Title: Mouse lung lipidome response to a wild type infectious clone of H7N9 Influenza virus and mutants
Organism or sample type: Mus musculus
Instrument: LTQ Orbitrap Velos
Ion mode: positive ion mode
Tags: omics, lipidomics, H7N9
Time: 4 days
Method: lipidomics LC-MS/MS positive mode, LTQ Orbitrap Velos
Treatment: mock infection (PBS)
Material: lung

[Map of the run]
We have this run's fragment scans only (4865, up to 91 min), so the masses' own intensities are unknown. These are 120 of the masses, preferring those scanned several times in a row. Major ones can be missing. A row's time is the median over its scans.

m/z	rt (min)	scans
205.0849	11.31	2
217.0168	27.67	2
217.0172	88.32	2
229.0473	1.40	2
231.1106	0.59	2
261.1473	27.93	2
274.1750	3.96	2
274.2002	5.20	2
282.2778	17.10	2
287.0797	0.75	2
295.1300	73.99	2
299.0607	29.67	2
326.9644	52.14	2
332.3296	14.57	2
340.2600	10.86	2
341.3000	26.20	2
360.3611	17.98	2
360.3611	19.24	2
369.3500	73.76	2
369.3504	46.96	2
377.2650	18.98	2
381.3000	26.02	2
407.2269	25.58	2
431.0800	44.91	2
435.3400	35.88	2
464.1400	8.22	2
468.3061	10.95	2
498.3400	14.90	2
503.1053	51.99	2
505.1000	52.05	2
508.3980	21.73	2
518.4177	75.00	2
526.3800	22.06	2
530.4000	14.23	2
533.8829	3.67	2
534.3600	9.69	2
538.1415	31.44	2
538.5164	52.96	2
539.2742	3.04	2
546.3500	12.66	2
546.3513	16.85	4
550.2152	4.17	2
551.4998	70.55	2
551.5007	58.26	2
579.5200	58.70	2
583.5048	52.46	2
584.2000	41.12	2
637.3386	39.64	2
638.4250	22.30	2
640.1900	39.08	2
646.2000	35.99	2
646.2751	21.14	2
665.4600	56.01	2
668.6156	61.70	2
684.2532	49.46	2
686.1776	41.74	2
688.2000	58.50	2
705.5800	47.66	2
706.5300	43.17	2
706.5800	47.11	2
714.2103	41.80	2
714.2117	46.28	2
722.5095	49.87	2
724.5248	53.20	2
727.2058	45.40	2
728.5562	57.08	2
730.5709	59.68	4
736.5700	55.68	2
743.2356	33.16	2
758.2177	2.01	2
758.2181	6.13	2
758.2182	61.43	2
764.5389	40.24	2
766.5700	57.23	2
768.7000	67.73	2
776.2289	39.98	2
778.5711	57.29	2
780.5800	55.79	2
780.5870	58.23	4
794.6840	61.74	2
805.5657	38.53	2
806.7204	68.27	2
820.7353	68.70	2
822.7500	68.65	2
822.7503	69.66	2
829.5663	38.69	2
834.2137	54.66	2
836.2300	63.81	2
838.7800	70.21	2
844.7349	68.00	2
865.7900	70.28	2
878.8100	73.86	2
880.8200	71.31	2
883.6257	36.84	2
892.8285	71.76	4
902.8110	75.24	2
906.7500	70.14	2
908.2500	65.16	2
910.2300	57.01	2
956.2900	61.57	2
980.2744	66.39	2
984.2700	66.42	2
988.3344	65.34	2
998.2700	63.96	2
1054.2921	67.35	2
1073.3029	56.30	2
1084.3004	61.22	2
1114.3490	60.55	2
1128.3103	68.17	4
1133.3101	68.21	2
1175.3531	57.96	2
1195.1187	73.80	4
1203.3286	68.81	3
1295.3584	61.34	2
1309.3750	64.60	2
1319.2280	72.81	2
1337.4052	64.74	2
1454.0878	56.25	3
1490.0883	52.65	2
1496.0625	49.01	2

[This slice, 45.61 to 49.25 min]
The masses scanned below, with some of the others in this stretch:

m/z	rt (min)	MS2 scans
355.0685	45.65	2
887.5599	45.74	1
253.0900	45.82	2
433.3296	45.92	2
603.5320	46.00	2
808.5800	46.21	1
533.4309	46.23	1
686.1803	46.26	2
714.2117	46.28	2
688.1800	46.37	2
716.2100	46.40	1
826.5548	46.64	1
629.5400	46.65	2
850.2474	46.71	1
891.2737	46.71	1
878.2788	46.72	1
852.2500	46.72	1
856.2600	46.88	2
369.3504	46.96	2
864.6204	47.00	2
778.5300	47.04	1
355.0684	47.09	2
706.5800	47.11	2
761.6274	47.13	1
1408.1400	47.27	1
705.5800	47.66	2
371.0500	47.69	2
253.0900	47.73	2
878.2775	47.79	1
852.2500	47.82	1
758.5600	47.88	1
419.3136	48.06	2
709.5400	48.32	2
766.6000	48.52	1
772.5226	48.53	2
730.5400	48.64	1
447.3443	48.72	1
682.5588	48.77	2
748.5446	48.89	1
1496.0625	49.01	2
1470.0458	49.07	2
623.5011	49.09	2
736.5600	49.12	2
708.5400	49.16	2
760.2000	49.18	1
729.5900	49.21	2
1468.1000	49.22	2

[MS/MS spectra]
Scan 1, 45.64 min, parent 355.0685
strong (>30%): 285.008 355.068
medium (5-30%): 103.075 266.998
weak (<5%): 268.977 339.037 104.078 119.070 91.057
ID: Reads as siloxane background ion.

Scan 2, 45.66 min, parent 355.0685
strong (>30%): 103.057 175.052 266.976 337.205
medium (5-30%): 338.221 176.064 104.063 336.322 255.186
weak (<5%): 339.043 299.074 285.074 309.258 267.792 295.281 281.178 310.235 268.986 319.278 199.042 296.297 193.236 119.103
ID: Reads as siloxane background ion. A better scan would help confirm this.

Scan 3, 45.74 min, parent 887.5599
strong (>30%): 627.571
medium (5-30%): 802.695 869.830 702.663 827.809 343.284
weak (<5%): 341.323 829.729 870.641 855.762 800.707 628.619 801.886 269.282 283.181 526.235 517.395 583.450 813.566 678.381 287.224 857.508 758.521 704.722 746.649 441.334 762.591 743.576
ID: Ion formula probably C47H84O13P+. This ion alone may not settle the call.

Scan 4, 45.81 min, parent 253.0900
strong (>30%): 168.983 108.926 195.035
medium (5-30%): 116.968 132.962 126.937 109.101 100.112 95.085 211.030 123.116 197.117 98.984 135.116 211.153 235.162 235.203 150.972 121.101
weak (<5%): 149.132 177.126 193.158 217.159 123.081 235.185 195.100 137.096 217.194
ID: Fragments with one fitting formula: 123.116 C9H15+, 121.101 C9H13+, 109.101 C8H13+, 95.085 C7H11+.

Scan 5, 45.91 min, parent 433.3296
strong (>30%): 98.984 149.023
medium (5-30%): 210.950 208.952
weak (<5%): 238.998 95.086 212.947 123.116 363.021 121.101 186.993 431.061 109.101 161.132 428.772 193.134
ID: Ion formula probably C27H45O4+. Much of the strong signal is not assigned to this ion.

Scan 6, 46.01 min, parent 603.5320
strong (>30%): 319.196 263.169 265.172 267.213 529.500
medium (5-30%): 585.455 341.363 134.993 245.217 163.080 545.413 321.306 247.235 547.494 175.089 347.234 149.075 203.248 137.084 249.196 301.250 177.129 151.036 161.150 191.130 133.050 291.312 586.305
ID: The ion is C39H71O4+. A better scan would help confirm this.

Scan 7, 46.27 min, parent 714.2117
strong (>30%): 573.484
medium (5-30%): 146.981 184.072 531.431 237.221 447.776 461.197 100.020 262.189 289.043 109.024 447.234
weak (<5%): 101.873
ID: Reads as siloxane background ion. A better scan would help confirm this.

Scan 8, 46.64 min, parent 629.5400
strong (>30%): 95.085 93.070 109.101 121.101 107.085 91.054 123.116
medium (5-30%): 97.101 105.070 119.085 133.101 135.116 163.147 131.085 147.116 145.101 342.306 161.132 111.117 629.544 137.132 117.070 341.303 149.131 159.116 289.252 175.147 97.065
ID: Formula candidates: C40H73N2OS+ 0.80. Top candidate: [M+H]+ of C40H72N2OS. Assuming C40H73N2OS+: assigned ions: 121.101 C9H13+, 109.101 C8H13+, 107.085 C8H11+, 95.085 C7H11+, 93.070 C7H9+, 91.054 C7H7+.

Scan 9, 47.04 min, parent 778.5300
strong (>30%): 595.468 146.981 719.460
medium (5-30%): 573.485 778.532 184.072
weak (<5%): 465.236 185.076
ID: Precursor loses C3H9N to 719.460. Ion formula probably C42H78NNaO8P+.

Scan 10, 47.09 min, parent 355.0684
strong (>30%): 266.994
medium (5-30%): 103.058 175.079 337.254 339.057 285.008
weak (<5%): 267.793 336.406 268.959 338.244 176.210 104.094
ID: Reads as siloxane background ion. A better scan would help confirm this.

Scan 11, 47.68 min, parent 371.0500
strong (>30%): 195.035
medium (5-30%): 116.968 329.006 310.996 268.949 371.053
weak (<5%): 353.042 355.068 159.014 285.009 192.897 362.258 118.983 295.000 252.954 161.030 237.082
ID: Formula candidates: C15H16FN2O4S2+ 0.36.

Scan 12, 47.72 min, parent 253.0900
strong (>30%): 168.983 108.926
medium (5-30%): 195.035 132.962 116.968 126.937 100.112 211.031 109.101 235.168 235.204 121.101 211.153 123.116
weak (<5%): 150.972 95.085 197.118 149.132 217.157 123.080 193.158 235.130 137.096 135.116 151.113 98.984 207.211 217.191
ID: Fragments with one fitting formula: 123.116 C9H15+, 121.101 C9H13+, 109.101 C8H13+.

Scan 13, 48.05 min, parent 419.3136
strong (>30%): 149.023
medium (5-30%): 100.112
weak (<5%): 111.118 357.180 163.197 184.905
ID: C26H43O4+; most likely C26H42O4 as [M+H]+. No structure assigned.
Structure candidates for C26H42O4 [M+H]+, most likely first:
Diisononyl phthalate, CC(C)CCCCCCOC(=O)c1ccccc1C(=O)OCCCCCCC(C)C: 0.29
Octyl decyl phthalate, CCCCCCCCCCOC(=O)c1ccccc1C(=O)OCCCCCCCC: 0.05
Dinonyl phthalate, CCCCCCCCCOC(=O)c1ccccc1C(=O)OCCCCCCCCC: 0.03
something else: 0.63

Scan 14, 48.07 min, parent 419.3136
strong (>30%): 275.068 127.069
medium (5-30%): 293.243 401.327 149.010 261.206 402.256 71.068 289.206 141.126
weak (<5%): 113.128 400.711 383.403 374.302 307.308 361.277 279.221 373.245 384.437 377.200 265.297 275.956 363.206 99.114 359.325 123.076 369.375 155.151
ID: Ion formula probably C26H43O4+. A better scan would help confirm this. Much of the strong signal is not assigned to this ion.

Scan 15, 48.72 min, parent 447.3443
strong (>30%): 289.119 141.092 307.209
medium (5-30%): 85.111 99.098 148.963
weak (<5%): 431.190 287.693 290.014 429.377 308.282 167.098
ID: Ion formula probably C28H47O4+. A better scan would help confirm this. Much of the strong signal is not assigned to this ion.

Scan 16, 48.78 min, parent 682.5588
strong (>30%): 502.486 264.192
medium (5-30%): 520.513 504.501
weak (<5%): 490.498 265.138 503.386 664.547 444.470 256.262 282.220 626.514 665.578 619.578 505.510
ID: The ion is C40H76NO7+. A better scan would help confirm this.

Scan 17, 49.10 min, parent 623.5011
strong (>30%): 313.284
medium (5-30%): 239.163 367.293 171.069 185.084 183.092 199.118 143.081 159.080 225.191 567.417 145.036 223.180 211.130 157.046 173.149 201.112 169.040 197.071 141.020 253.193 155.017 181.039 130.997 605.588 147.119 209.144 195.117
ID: The ion is C41H67O4+. A better scan would help confirm this. Much of the strong signal is not assigned to this ion.

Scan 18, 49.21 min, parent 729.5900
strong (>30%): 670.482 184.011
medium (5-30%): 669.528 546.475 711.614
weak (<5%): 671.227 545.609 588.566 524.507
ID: The ion is C41H82N2O6P+. A better scan would help confirm this. Much of the strong signal is not assigned to this ion.

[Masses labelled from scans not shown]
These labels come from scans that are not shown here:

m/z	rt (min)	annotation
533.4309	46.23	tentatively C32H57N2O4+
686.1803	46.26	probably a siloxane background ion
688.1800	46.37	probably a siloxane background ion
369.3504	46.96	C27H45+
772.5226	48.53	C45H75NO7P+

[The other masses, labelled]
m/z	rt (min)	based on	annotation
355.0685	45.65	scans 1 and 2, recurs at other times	probably a siloxane background ion (perhaps background, or a peak's tail)
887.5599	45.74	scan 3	tentatively C47H84O13P+
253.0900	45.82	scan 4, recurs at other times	unassigned (perhaps background, or a peak's tail)
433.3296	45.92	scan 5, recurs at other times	tentatively C27H45O4+ (the spectrum may be mixed) (perhaps background, or a peak's tail)
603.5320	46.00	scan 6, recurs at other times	probably C39H71O4+ (perhaps background, or a peak's tail)
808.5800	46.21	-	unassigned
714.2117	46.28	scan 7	probably a siloxane background ion
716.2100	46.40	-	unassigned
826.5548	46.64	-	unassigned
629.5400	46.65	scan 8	unassigned
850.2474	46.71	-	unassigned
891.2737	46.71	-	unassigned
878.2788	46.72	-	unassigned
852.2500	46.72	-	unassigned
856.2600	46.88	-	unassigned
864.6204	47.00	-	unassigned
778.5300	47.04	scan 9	tentatively C42H78NNaO8P+
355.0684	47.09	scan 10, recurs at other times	probably a siloxane background ion (perhaps background, or a peak's tail)
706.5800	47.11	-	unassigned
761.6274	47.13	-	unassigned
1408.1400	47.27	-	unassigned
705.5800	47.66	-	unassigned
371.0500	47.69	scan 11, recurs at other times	unassigned (perhaps background, or a peak's tail)
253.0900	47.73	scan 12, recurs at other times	unassigned (perhaps background, or a peak's tail)
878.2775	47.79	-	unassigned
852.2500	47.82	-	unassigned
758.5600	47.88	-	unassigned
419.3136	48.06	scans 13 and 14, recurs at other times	probably C26H42O4 [M+H]+ (perhaps background, or a peak's tail)
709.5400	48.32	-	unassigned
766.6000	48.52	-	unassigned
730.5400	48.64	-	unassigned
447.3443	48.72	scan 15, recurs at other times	tentatively C28H47O4+ (the spectrum may be mixed) (perhaps background, or a peak's tail)
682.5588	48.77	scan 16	probably C40H76NO7+
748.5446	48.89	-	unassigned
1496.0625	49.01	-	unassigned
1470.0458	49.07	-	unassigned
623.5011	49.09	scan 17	probably C41H67O4+ (the spectrum may be mixed)
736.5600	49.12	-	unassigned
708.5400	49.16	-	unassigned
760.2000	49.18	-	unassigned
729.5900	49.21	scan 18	probably C41H82N2O6P+ (the spectrum may be mixed)
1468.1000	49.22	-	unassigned